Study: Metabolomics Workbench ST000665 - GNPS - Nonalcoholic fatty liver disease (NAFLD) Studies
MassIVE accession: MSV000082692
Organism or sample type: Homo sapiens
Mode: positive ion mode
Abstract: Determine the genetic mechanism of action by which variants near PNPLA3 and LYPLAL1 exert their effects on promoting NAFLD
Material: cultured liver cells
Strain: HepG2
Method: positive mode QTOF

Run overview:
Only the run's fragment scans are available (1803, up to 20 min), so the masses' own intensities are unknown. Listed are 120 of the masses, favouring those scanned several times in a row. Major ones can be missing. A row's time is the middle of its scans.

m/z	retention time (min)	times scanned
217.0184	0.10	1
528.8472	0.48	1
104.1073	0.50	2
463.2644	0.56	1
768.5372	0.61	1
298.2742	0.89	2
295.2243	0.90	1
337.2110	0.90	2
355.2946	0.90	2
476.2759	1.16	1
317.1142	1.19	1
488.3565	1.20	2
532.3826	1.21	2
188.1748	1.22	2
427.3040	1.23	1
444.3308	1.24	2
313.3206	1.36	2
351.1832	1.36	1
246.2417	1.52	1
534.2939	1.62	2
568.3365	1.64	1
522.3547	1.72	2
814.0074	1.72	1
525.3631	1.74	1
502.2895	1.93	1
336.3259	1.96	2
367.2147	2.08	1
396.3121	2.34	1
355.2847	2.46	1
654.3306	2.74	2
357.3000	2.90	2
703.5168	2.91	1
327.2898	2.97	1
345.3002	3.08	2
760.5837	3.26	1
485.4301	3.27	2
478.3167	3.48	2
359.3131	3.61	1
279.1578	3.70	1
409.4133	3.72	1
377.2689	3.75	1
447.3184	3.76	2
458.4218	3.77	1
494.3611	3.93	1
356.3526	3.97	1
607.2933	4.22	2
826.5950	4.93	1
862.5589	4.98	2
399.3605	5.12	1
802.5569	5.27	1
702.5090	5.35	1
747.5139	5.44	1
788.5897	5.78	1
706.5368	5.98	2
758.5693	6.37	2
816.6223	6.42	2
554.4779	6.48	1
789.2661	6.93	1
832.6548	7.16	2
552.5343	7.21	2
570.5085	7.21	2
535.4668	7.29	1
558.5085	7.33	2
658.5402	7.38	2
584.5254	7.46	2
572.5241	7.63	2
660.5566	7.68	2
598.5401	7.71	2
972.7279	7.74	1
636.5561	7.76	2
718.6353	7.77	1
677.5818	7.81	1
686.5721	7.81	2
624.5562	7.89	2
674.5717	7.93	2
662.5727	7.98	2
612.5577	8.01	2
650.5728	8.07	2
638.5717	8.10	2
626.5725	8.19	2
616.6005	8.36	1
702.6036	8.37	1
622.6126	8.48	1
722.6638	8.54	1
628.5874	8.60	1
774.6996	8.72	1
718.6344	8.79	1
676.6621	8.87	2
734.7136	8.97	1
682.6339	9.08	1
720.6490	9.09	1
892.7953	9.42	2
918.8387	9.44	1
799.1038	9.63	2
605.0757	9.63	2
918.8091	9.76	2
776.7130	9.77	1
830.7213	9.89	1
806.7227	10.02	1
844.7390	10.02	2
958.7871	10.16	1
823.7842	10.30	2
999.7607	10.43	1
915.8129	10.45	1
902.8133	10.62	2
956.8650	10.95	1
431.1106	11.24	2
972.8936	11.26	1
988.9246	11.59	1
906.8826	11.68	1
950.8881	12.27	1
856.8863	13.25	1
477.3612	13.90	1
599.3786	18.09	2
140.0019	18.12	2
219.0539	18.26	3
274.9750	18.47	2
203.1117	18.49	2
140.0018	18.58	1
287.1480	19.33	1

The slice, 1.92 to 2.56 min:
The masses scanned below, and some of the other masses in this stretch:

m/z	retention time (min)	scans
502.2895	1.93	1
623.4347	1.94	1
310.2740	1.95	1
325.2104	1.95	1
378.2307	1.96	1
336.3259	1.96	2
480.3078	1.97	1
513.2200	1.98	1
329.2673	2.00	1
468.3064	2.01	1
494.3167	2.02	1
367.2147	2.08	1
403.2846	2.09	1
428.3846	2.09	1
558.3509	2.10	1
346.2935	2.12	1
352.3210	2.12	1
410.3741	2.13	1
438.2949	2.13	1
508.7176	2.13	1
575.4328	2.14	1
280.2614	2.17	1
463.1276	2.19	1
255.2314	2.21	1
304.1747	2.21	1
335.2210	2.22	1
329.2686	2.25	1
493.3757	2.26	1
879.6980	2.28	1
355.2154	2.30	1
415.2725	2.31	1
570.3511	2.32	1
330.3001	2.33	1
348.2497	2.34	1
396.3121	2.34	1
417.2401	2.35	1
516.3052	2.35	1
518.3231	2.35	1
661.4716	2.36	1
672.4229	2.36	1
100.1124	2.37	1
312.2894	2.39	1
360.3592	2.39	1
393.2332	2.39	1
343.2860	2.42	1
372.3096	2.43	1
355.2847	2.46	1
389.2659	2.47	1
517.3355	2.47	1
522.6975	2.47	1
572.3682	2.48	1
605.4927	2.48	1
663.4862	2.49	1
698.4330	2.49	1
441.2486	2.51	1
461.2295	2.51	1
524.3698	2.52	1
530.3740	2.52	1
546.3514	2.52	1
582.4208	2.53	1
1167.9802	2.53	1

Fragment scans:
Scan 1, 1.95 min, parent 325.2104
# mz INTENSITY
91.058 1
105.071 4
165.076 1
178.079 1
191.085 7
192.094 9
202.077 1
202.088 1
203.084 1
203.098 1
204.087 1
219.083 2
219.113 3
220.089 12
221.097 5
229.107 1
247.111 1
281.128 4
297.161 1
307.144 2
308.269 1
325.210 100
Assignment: Low-mass fragments fit 105.071 C8H9+.

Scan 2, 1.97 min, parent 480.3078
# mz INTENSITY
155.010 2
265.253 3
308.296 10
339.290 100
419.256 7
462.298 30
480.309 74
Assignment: Level 3: LPE 18:1 | C23H46NO7P | [M+H]+.
Assigned peaks: 308.296 C20H38NO+ (loss of C3H9O6P) | 339.290 C21H39O3+ (loss of C2H8NO4P) | 419.256 C21H40O6P+ (loss of C2H7NO) | 462.298 C23H45NO6P+ (loss of H2O) | 480.309 precursor

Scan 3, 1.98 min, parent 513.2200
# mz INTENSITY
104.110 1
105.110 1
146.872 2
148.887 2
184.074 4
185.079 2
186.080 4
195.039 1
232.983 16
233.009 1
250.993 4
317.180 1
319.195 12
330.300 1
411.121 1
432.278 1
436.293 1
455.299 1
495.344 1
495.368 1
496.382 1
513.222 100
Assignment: Tentative formulas, best first: C25H34N2NaO8+ 0.11.

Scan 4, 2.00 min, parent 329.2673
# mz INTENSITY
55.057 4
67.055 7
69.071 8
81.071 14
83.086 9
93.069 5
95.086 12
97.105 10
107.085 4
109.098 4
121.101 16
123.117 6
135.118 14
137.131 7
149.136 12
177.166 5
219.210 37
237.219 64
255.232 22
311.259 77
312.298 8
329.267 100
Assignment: Likely formula C19H36O4 ([M+H]+, ion C19H37O4+). Estimated probability 0.97. Class: Glycerolipids.
Assigned peaks: 67.055 C5H7+ | 83.086 C6H11+ | 93.069 C7H9+ | 95.086 C7H11+ | 107.085 C8H11+ | 121.101 C9H13+ | 123.117 C9H15+ | 135.118 C10H15+ | 219.210 C16H27+ | 255.232 C16H31O2+ (loss of C3H6O2) | 311.259 C19H35O3+ (loss of H2O) | 329.267 precursor

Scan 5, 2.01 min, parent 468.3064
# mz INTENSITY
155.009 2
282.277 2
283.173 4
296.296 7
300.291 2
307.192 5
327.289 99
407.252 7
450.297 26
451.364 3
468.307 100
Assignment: Level 3: LPE 17:0 | C22H46NO7P | [M+H]+.
Assigned peaks: 296.296 C19H38NO+ (loss of C3H9O6P) | 327.289 C20H39O3+ (loss of C2H8NO4P) | 450.297 C22H45NO6P+ (loss of H2O) | 468.307 precursor

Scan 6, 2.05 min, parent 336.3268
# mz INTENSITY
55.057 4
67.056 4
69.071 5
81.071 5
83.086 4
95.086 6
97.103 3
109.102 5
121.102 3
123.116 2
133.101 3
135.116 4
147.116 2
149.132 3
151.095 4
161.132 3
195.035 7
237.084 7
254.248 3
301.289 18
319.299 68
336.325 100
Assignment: Ion formula C22H42NO+; adduct and structure open. Estimated probability 0.92.
Assigned peaks: 81.071 C6H9+ | 83.086 C6H11+ | 95.086 C7H11+ | 109.102 C8H13+ | 121.102 C9H13+ | 133.101 C10H13+ | 135.116 C10H15+ | 149.132 C11H17+ (loss of C11H25NO) | 161.132 C12H17+ | 254.248 C16H32NO+ (loss of C6H10) | 301.289 C22H37+ (loss of H2O + NH3) | 319.299 C22H39O+ (loss of NH3) | 336.325 precursor

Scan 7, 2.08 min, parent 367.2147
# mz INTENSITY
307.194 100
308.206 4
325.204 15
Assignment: Tentative formulas, best first: C17H35O6S+ 0.21. Mass differences fit C2H2O to 325.204, C2H4O2 to 307.194.

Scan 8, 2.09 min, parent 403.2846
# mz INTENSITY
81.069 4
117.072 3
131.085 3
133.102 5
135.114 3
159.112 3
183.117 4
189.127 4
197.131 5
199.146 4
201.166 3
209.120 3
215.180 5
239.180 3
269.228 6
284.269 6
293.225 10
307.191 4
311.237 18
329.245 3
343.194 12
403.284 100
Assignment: Best ion formula, uncertain: C25H39O4+. Estimated probability 0.79.
Assigned peaks: 81.069 C6H9+ | 131.085 C10H11+ | 133.102 C10H13+ | 183.117 C14H15+ | 189.127 C13H17O+ | 215.180 C16H23+ (loss of C9H16O4) | 239.180 C18H23+ (loss of C7H16O4) | 269.228 C20H29+ (loss of C5H10O4) | 293.225 C22H29+ | 307.191 C18H27O4+ (loss of C7H12) | 311.237 C22H31O+ (loss of C3H8O3) | 403.284 precursor

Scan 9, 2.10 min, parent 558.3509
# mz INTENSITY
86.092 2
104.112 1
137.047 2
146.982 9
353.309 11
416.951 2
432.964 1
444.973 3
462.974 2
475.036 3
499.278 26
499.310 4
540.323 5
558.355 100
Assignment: Likely the lipid LPC 19:1 (C27H54NO7P, [M+Na]+). Estimated probability 0.79.
Assigned peaks: 146.982 C2H5NaO4P+ | 353.309 C25H39N+• | 499.278 C24H45NaO7P+ (loss of C3H9N) | 558.355 precursor

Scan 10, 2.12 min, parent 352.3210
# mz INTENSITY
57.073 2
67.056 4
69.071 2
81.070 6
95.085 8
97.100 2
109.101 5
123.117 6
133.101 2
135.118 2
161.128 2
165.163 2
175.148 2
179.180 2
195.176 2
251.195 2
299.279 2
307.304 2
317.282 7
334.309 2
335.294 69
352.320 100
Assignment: Ion formula C22H42NO2+; adduct and structure open. Estimated probability 0.99.
Assigned peaks: 81.070 C6H9+ | 95.085 C7H11+ | 109.101 C8H13+ | 123.117 C9H15+ | 335.294 C22H39O2+ (loss of NH3) | 352.320 precursor

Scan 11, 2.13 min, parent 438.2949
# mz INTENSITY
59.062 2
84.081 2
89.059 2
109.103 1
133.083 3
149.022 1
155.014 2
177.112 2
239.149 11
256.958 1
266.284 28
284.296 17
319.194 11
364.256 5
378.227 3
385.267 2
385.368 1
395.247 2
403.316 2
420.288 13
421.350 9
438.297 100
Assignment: Likely the lipid LPE O-16:1 (C21H44NO6P, [M+H]+). Estimated probability 0.85.
Assigned peaks: 84.081 C5H10N+ | 266.284 C18H36N+ (loss of C3H9O6P) | 284.296 C18H38NO+ (loss of C3H7O5P) | 420.288 C21H43NO5P+ (loss of H2O) | 438.297 precursor

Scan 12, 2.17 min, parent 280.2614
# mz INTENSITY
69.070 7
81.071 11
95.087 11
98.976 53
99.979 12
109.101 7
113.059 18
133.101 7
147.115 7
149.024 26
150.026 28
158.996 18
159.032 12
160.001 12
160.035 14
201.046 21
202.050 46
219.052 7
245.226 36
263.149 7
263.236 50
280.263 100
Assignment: Best ion formula, uncertain: C18H34NO+.

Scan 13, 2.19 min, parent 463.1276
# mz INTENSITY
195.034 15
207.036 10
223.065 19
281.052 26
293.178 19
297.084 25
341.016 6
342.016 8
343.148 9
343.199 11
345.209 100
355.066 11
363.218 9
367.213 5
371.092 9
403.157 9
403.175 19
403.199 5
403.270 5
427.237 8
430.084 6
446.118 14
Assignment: Reads as siloxane background ion. A better scan would help confirm this. Estimated probability 0.83.

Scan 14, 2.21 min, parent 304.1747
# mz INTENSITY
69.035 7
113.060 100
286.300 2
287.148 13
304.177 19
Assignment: Ion formula C14H26NO6+; adduct and structure open. Estimated probability 1.00. Class: Carboxylic acids and derivatives.
Assigned peaks: 113.060 C6H9O2+ (loss of C8H17NO4) | 287.148 C14H23O6+ (loss of NH3) | 304.177 precursor

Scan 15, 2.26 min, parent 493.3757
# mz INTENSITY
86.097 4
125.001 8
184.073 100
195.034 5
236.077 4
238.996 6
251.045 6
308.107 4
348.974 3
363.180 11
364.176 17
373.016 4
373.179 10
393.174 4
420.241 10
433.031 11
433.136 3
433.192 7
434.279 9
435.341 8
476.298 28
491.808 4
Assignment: Best ion formula, uncertain: C25H54N2O5P+. Estimated probability 0.56.
Assigned peaks: 86.097 C5H12N+ | 125.001 C2H6O4P+ | 184.073 C5H15NO4P+
Possible structures for C25H53N2O5P [M+H]+ (probability): 0.39 CCCCCCCCCCCCCCCCCC(=O)NCCOP(=O)([O-])OCC[N+](C)(C)C | 0.05 CCCCCCCCCCCCCC(=O)NC(CCCC)COP(=O)([O-])OCC[N+](C)(C)C | 0.56 none of these

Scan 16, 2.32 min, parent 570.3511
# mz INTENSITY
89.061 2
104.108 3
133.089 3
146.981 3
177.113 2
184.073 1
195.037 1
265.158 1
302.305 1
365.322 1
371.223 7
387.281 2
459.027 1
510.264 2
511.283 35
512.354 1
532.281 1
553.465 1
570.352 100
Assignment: Likely formula C28H54NO7P ([M+Na]+, ion C28H54NNaO7P+). Estimated probability 0.93. Class: Glycerophospholipids.
Assigned peaks: 104.108 C5H14NO+ | 146.981 C2H5NaO4P+ | 371.223 C19H34NO4P+• | 511.283 C25H45NaO7P+ (loss of C3H9N) | 570.352 precursor

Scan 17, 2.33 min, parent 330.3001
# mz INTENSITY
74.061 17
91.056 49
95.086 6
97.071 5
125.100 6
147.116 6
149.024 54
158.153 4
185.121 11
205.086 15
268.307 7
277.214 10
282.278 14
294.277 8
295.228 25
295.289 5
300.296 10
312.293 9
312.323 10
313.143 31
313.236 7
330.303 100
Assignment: Best ion formula, uncertain: C19H40NO3+. This ion alone may not settle the call.

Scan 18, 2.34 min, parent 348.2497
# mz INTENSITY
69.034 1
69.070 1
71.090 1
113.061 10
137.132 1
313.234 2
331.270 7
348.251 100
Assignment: Low-mass fragments fit 137.132 C10H17+, 113.061 C6H9O2+, 69.070 C5H9+.

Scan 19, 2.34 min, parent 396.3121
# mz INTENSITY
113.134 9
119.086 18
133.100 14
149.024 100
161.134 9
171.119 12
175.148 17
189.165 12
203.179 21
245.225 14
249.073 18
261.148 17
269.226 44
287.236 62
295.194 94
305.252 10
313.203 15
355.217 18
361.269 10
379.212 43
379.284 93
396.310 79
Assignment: A weak lead: MG 20:4, C23H38O4, [M+NH4]+. Estimated probability 0.63.
Assigned peaks: 119.086 C9H11+ | 133.100 C10H13+ | 149.024 C8H5O3+ | 175.148 C13H19+ | 189.165 C14H21+ | 203.179 C15H23+ (loss of C8H19NO4) | 245.225 C18H29+ (loss of C5H13NO4) | 269.226 C20H29+ | 287.236 C20H31O+ | 379.284 C23H39O4+ (loss of NH3) | 396.310 precursor

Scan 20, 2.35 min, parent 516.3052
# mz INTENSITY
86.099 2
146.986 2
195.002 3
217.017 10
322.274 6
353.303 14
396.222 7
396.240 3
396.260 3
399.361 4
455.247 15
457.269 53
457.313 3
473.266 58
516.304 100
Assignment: A weak lead: LPE 19:1, C24H48NO7P, [M+Na]+. Estimated probability 0.56.
Assigned peaks: 195.002 C3H9NaO6P+ | 353.303 C20H42NaO3+ (loss of C4H6NO4P) | 473.266 C22H43NaO7P+ (loss of C2H5N) | 516.304 precursor

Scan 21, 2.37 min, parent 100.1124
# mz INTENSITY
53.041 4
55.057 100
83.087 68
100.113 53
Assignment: Ion formula C6H14N+; adduct and structure open.

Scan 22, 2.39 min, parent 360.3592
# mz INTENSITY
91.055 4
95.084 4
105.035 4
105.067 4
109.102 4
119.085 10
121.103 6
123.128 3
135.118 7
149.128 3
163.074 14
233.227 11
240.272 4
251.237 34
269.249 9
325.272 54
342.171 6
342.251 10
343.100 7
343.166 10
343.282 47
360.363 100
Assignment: Low-mass fragments fit 149.128 C6H17N2O2+, 119.085 C9H11+, 109.102 C8H13+, 91.055 C7H7+.

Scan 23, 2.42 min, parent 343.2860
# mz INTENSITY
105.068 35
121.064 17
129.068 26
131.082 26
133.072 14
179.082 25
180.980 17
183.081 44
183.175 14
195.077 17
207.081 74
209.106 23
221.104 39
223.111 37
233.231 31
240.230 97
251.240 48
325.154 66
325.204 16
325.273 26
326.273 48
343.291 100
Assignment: Not annotated.

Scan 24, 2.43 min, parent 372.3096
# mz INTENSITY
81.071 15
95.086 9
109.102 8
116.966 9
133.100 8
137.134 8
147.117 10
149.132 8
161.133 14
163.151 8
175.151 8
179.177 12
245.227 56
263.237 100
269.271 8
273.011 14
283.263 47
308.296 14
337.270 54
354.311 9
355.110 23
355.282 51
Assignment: Lipid MG 18:2 (C21H38O4, [M+NH4]+); chains and positions are not fixed. Estimated probability 0.94.
Assigned peaks: 81.071 C6H9+ | 95.086 C7H11+ | 109.102 C8H13+ | 133.100 C10H13+ | 137.134 C10H17+ | 147.117 C11H15+ | 149.132 C11H17+ | 161.133 C12H17+ | 245.227 C18H29+ | 263.237 C18H31O+ | 283.263 C18H35O2+ (loss of C3H7NO2) | 308.296 C20H38NO+ (loss of CH2O2 + H2O)

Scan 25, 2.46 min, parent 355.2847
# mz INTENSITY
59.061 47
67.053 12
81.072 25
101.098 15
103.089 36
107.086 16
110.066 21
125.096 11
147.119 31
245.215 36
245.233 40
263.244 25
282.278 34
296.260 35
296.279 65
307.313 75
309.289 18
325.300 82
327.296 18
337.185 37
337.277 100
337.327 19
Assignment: Elutes with scan 24, and together they fit one molecule, C21H38O4, as [M+NH4]+ there and [M+H]+ here. So this ion is probably C21H39O4+.

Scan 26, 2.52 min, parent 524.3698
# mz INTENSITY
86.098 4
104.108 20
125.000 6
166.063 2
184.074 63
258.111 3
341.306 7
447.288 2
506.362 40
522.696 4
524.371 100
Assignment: Fragments are those of a lysophosphatidylcholine. Mass fits LPC 18:0, C26H54NO7P, as [M+H]+.
Assigned peaks: 104.108 C5H14NO+ | 125.000 C2H6O4P+ | 184.074 C5H15NO4P+ | 258.111 C8H21NO6P+ | 341.306 C21H41O3+ (loss of C5H14NO4P) | 506.362 C26H53NO6P+ (loss of H2O) | 524.371 precursor

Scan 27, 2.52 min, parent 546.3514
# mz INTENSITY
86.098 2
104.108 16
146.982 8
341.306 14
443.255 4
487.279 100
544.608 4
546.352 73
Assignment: Appears at about the same time as scan 26, and together they fit one molecule, C26H54NO7P, as [M+H]+ there and [M+Na]+ here. [M+Na]+ of LPC 18:0, C26H54NO7P; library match, given at the level the spectrum supports. Compound class: lysophosphatidylcholine.
Assigned peaks: 146.982 C2H5NaO4P+ | 341.306 C21H41O3+ | 443.255 C21H41NaO6P+ (loss of C5H13NO) | 487.279 C23H45NaO7P+ (loss of C3H9N) | 546.352 precursor

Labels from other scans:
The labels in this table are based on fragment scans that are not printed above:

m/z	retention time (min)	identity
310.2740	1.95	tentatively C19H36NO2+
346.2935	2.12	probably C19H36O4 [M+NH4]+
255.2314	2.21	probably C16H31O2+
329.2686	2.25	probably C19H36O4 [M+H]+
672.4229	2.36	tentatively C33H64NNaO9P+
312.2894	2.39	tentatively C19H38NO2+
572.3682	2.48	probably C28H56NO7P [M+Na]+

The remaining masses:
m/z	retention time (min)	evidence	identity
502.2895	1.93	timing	probably [M+Na]+ of the molecule that gives 480.3078 (LPE 18:1)
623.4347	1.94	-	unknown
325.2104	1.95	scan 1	unknown
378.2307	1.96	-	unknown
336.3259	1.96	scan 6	C22H42NO+
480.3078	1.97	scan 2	LPE 18:1, C23H46NO7P [M+H]+
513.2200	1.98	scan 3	unknown
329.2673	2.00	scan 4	probably C19H36O4 [M+H]+
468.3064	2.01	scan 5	LPE 17:0, C22H46NO7P [M+H]+
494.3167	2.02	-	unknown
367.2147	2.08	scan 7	unknown
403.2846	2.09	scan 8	tentatively C25H39O4+
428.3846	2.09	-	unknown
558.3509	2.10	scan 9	likely LPC 19:1, C27H54NO7P [M+Na]+
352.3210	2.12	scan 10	C22H42NO2+
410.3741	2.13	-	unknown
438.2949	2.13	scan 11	likely LPE O-16:1, C21H44NO6P [M+H]+
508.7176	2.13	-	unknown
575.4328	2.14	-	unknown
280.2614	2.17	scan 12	tentatively C18H34NO+
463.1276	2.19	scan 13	probably a siloxane background ion
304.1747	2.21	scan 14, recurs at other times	C14H26NO6+ (perhaps background, or a peak's tail)
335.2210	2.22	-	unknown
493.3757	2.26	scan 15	tentatively C25H54N2O5P+
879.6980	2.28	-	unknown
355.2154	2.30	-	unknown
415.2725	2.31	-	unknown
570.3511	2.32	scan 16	probably C28H54NO7P [M+Na]+
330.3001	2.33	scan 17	tentatively C19H40NO3+
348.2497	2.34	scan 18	unknown
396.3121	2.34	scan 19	tentatively MG 20:4, C23H38O4 [M+NH4]+
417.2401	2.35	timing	probably [M+K]+ of the molecule that gives 396.3121 (tentatively MG 20:4)
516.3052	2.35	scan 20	tentatively LPE 19:1, C24H48NO7P [M+Na]+
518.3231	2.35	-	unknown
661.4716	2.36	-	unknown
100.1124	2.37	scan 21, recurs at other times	probably C6H14N+ (perhaps background, or a peak's tail)
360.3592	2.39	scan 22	unknown
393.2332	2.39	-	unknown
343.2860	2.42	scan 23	unknown
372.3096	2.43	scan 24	MG 18:2, C21H38O4 [M+NH4]+
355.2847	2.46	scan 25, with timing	probably [M+H]+ of the molecule that gives 372.3096 (MG 18:2)
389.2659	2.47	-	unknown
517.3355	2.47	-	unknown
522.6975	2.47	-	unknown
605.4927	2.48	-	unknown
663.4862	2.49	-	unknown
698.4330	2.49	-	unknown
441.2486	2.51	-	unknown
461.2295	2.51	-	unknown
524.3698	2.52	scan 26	LPC 18:0, C26H54NO7P [M+H]+
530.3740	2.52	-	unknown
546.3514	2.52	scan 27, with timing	probably [M+Na]+ of the molecule that gives 524.3698 (LPC 18:0)
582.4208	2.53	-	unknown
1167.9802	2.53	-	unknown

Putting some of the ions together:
- At 1.97 min, 2 masses probably come from one molecule, LPE 18:1 (C23H46NO7P): 480.3078 [M+H]+ and 502.2895 [M+Na]+.
- At 2.34 min, 2 masses probably come from one molecule, tentatively MG 20:4 (C23H38O4): 396.3121 [M+NH4]+ and 417.2401 [M+K]+.
- At 2.43 min, 2 masses probably come from one molecule, MG 18:2 (C21H38O4): 372.3096 [M+NH4]+ and 355.2847 [M+H]+.
- At 2.52 min, 2 masses probably come from one molecule, LPC 18:0 (C26H54NO7P): 524.3698 [M+H]+ and 546.3514 [M+Na]+.